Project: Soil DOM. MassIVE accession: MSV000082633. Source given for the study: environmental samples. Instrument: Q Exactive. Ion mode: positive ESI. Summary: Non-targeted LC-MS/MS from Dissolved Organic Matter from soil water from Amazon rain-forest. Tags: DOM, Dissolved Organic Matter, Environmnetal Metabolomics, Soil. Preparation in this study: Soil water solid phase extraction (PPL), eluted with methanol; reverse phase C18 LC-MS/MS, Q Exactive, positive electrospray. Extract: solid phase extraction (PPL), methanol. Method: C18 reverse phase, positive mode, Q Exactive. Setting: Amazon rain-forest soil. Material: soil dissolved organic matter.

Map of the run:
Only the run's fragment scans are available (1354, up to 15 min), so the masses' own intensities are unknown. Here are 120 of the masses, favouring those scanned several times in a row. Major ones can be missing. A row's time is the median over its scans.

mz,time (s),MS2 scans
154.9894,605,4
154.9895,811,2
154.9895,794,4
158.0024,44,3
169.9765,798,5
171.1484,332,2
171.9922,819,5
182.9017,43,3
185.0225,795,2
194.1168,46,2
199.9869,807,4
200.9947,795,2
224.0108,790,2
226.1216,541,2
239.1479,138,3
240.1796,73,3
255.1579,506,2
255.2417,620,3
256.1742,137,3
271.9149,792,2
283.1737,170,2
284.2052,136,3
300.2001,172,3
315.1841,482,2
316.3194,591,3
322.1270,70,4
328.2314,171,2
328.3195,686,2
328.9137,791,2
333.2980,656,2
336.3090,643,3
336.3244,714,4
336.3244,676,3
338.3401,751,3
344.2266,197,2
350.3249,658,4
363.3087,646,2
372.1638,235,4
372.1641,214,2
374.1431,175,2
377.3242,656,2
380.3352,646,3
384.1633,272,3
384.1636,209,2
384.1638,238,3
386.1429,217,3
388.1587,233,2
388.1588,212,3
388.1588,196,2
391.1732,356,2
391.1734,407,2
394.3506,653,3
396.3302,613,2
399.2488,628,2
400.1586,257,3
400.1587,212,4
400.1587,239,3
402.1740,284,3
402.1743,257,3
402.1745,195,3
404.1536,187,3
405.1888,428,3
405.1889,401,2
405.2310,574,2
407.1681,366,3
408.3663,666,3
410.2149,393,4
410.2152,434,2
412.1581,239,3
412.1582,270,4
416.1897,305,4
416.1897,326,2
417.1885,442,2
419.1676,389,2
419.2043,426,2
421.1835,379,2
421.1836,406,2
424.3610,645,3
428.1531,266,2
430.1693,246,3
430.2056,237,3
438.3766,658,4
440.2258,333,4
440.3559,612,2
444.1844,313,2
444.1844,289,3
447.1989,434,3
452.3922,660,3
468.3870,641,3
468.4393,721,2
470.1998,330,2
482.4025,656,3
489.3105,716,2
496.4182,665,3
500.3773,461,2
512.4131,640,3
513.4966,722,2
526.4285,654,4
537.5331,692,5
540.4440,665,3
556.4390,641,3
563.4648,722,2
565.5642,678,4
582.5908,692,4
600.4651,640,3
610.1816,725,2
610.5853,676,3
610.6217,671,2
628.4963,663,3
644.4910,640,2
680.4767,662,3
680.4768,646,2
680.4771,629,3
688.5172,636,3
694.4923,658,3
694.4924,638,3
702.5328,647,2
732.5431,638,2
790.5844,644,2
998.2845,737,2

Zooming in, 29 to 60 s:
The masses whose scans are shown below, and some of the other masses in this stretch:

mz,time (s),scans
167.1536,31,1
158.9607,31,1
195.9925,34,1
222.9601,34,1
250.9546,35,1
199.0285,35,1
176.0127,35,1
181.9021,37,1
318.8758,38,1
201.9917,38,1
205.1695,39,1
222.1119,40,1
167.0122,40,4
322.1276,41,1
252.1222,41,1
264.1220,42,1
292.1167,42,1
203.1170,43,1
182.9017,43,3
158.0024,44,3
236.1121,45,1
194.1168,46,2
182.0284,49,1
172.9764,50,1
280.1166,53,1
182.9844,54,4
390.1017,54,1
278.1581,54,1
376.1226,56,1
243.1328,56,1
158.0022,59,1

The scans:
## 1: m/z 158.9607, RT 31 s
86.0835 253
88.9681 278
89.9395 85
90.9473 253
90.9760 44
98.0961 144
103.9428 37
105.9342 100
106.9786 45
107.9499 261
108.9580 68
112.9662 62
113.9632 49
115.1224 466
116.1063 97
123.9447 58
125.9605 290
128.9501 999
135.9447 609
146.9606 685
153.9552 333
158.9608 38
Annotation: Reads as inorganic or metal-containing ion.

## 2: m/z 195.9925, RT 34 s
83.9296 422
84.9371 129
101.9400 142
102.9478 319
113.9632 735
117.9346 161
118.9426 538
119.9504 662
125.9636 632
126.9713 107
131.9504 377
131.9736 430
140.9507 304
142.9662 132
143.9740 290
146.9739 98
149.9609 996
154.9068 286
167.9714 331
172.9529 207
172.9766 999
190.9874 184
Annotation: Reads as inorganic or metal-containing ion.

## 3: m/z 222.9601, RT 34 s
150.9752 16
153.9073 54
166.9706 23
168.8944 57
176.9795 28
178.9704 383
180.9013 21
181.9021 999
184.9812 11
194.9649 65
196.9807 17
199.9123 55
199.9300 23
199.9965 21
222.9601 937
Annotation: Reads as inorganic or metal-containing ion.

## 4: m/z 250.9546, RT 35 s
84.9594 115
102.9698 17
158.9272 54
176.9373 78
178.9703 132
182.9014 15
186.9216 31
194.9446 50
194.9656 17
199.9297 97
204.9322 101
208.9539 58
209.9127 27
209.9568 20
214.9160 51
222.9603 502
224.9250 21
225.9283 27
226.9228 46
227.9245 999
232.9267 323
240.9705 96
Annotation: Reads as inorganic or metal-containing ion.

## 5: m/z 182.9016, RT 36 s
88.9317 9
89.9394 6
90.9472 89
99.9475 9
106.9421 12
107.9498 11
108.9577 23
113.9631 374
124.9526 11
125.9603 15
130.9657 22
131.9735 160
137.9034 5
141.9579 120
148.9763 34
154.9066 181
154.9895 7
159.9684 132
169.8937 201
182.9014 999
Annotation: Reads as inorganic or metal-containing ion.

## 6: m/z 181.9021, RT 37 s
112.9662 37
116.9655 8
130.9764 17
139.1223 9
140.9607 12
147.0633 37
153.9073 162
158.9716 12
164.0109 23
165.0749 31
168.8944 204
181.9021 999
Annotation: Reads as inorganic or metal-containing ion.

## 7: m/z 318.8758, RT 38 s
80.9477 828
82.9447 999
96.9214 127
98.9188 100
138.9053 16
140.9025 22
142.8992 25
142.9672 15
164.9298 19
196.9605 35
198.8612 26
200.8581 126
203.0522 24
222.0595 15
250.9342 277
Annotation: Reads as inorganic or metal-containing ion.

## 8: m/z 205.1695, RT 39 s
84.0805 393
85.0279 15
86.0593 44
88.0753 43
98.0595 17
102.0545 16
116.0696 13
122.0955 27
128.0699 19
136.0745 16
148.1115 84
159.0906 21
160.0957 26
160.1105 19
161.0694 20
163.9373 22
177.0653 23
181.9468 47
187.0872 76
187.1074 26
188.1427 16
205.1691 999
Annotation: By mass alone: 148.1115 C10H14N+, 122.0955 C8H12N+, 84.0805 C5H10N+. Ranked ion formulas (unconfirmed): C13H21N2+ 0.10. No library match.

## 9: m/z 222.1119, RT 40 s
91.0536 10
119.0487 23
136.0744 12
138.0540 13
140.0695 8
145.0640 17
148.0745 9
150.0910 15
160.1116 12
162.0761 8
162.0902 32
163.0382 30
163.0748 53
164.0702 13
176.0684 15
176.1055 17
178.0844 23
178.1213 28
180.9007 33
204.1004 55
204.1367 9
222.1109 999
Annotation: Ion formula probably C12H16NO3+. A better scan would help confirm this.
Peaks: 91.0536: C7H7+; 119.0487: C8H7O+; 136.0744: C8H10NO+; 138.0540: C7H8NO2+; 140.0695: C7H10NO2+; 145.0640: C10H9O+; 148.0745: C9H10NO+; 150.0910: C9H12NO+; 160.1116: C11H14N+; 162.0902: C10H12NO+; 163.0382: C9H7O3+; 163.0748: C10H11O2+; 164.0702: C9H10NO2+; 176.1055: C11H14NO+; 178.1213: C11H16NO+; 204.1004: C12H14NO2+; 222.1109: precursor

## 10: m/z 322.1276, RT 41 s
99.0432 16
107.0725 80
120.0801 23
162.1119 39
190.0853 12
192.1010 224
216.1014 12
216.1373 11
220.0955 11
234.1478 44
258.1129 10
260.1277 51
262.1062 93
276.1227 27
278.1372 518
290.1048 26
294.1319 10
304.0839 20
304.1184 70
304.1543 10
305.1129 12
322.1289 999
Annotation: The ion is C16H20NO6+.
Peaks: 107.0725: C7H9N+•; 120.0801: C8H10N+; 192.1010: C11H14NO2+; 234.1478: C14H20NO2+; 260.1277: C15H18NO3+; 262.1062: C14H16NO4+; 276.1227: C15H18NO4+; 278.1372: C15H20NO4+; 322.1289: precursor

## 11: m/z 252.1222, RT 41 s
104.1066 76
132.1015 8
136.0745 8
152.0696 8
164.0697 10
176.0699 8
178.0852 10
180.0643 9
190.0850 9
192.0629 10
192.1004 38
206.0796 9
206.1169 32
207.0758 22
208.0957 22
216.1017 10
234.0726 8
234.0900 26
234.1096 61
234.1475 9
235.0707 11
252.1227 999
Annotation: The ion is C13H18NO4+.
Candidates for C13H17NO4 [M+H]+, with the chance of each: Cladosporiumin K, CC(C)=C1NC(=O)C2=C1OC(CC(C)O)CC2=O 0.12; cladosporiumin E, CC(C)=C1NC(=O)C(=C(O)C=CCC(C)O)C1=O 0.03; something else 0.85
Peaks: 104.1066: C5H14NO+; 132.1015: C6H14NO2+; 136.0745: C8H10NO+; 152.0696: C8H10NO2+; 164.0697: C9H10NO2+; 176.0699: C10H10NO2+; 178.0852: C10H12NO2+; 180.0643: C9H10NO3+; 190.0850: C11H12NO2+; 192.1004: C11H14NO2+; 206.0796: C11H12NO3+; 206.1169: C12H16NO2+; 208.0957: C11H14NO3+; 216.1017: C13H14NO2+; 252.1227: precursor

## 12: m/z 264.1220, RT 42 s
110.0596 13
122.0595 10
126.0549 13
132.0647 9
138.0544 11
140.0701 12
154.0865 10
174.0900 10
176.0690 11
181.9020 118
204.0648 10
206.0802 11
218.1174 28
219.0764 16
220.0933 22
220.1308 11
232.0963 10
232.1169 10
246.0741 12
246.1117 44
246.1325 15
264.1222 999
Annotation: C14H18NO4+; most likely C14H17NO4 as [M+H]+. No structure assigned.

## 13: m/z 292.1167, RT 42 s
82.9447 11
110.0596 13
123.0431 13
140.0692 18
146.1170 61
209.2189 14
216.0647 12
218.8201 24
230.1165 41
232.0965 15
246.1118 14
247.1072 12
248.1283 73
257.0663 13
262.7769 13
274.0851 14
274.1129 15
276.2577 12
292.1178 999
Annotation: The ion is C15H18NO5+.

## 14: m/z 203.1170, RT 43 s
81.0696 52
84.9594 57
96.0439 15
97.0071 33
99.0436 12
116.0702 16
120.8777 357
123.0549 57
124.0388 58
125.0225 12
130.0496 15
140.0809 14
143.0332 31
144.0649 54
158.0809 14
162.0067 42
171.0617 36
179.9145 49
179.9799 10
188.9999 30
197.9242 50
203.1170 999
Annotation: Ion formula probably C12H15N2O+. A better scan would help confirm this.

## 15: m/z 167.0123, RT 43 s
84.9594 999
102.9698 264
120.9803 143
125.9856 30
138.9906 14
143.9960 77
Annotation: Reads as inorganic or metal-containing ion.

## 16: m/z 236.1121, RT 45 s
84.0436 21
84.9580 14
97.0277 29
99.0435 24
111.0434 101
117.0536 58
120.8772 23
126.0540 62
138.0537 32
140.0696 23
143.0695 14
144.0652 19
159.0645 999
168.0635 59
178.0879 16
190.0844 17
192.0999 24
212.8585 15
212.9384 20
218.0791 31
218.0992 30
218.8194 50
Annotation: [M+NH4]+ of C9H14O6, probably triacetin, CC(=O)OCC(COC(C)=O)OC(C)=O.
Candidates for C9H14O6 [M+NH4]+, with the chance of each: triacetin, CC(=O)OCC(COC(C)=O)OC(C)=O 0.77; 1,1-diacetyloxypropan-2-yl acetate, CC(=O)OC(C)C(OC(C)=O)OC(C)=O 0.04; something else 0.19
Peaks: 111.0434: C6H7O2+; 117.0536: C5H9O3+; 159.0645: C7H11O4+

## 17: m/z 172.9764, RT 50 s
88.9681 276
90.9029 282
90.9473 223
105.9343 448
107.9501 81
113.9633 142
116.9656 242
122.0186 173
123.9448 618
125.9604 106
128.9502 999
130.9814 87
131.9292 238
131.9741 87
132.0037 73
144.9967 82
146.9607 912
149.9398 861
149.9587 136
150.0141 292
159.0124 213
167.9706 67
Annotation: Reads as inorganic or metal-containing ion.

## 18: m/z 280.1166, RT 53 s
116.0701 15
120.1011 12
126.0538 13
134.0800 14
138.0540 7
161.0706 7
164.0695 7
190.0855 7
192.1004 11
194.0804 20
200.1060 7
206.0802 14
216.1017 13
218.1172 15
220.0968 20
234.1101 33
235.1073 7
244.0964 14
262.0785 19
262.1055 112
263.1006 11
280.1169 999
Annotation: The ion is C14H18NO5+.
Peaks: 116.0701: C5H10NO2+; 126.0538: C6H8NO2+; 134.0800: C5H12NO3+; 138.0540: C7H8NO2+; 164.0695: C9H10NO2+; 190.0855: C11H12NO2+; 192.1004: C11H14NO2+; 194.0804: C10H12NO3+; 200.1060: C13H14NO+; 206.0802: C11H12NO3+; 216.1017: C13H14NO2+; 218.1172: C13H16NO2+; 220.0968: C12H14NO3+; 244.0964: C14H14NO3+; 262.1055: C14H16NO4+; 280.1169: precursor

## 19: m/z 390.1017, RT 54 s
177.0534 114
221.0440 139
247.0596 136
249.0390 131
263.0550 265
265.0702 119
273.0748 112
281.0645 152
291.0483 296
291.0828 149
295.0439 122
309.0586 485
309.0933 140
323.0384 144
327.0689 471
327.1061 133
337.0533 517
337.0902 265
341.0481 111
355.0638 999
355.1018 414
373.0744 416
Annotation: C15H20NO11+; most likely C15H16O11 as [M+NH4]+. No structure assigned.
Peaks: 177.0534: C10H9O3+; 221.0440: C11H9O5+; 247.0596: C13H11O5+; 249.0390: C12H9O6+; 265.0702: C13H13O6+; 281.0645: C13H13O7+; 291.0483: C14H11O7+; 295.0439: C13H11O8+; 309.0586: C14H13O8+; 323.0384: C14H11O9+; 327.0689: C14H15O9+; 337.0533: C15H13O9+; 341.0481: C14H13O10+; 355.0638: C15H15O10+; 373.0744: C15H17O11+

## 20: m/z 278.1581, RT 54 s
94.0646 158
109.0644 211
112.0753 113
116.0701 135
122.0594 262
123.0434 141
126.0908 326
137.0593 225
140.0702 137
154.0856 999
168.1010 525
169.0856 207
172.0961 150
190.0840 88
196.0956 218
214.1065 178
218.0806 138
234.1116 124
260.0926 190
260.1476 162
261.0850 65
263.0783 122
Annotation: Neutral losses: H2O to 260.1476. Ranked ion formulas (unconfirmed): C12H24NO6+ 0.80. The first would be C12H23NO6 as [M+H]+. Under C12H24NO6+: peaks explained: 260.1476 C12H22NO5+, 214.1065 C10H16NO4+, 196.0956 C10H14NO3+, 172.0961 C8H14NO3+, 169.0856 C9H13O3+, 168.1010 C9H14NO2+, 140.0702 C7H10NO2+, 137.0593 C8H9O2+, 126.0908 C7H12NO+, 123.0434 C7H7O2+, 122.0594 C7H8NO+, 116.0701 C5H10NO2+, 112.0753 C6H10NO+, 109.0644 C7H9O+, 94.0646 C6H8N+. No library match.

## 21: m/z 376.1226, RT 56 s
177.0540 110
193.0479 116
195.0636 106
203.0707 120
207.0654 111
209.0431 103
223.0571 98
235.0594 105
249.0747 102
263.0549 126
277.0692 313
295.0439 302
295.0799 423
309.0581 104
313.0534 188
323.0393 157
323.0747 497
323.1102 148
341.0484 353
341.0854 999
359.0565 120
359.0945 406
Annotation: C15H22NO10+; most likely C15H18O10 as [M+NH4]+. No structure assigned.
Peaks: 177.0540: C10H9O3+; 193.0479: C10H9O4+; 195.0636: C10H11O4+; 209.0431: C10H9O5+; 235.0594: C12H11O5+; 249.0747: C13H13O5+; 263.0549: C13H11O6+; 277.0692: C14H13O6+; 295.0439: C13H11O8+; 295.0799: C14H15O7+; 309.0581: C14H13O8+; 313.0534: C13H13O9+; 323.0747: C15H15O8+; 341.0854: C15H17O9+

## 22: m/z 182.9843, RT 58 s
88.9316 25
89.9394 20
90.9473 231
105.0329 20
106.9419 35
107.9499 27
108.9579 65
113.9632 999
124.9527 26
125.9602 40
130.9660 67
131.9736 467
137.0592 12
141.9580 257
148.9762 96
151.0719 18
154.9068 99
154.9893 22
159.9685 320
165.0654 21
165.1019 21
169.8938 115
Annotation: Likely iron adduct ion: FeC5H7N2O2+.

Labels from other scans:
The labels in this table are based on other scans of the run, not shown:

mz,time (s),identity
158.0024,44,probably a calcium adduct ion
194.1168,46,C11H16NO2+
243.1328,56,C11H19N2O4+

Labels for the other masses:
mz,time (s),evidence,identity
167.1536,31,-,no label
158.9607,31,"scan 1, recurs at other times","probably an inorganic or metal-containing ion (perhaps background, or a peak's tail)"
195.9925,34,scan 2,probably an inorganic or metal-containing ion
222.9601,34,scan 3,probably an inorganic or metal-containing ion
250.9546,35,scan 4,probably an inorganic or metal-containing ion
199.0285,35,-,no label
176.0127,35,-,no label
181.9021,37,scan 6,probably an inorganic or metal-containing ion
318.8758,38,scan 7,probably an inorganic or metal-containing ion
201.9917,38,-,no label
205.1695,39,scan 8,no label
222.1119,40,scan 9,tentatively C12H16NO3+
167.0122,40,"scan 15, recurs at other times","probably an inorganic or metal-containing ion (perhaps background, or a peak's tail)"
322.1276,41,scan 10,C16H20NO6+
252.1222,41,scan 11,C13H18NO4+
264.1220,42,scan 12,probably C14H17NO4 [M+H]+
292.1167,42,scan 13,probably C15H18NO5+
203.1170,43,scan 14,tentatively C12H15N2O+
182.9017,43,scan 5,probably an inorganic or metal-containing ion
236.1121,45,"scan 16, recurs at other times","likely triacetin, C9H14O6 [M+NH4]+ (perhaps background, or a peak's tail)"
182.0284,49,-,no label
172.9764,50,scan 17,probably an inorganic or metal-containing ion
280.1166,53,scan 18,C14H18NO5+
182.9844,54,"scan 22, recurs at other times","probably an iron adduct ion (perhaps background, or a peak's tail)"
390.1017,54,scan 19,probably C15H16O11 [M+NH4]+
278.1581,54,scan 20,no label
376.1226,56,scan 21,probably C15H18O10 [M+NH4]+
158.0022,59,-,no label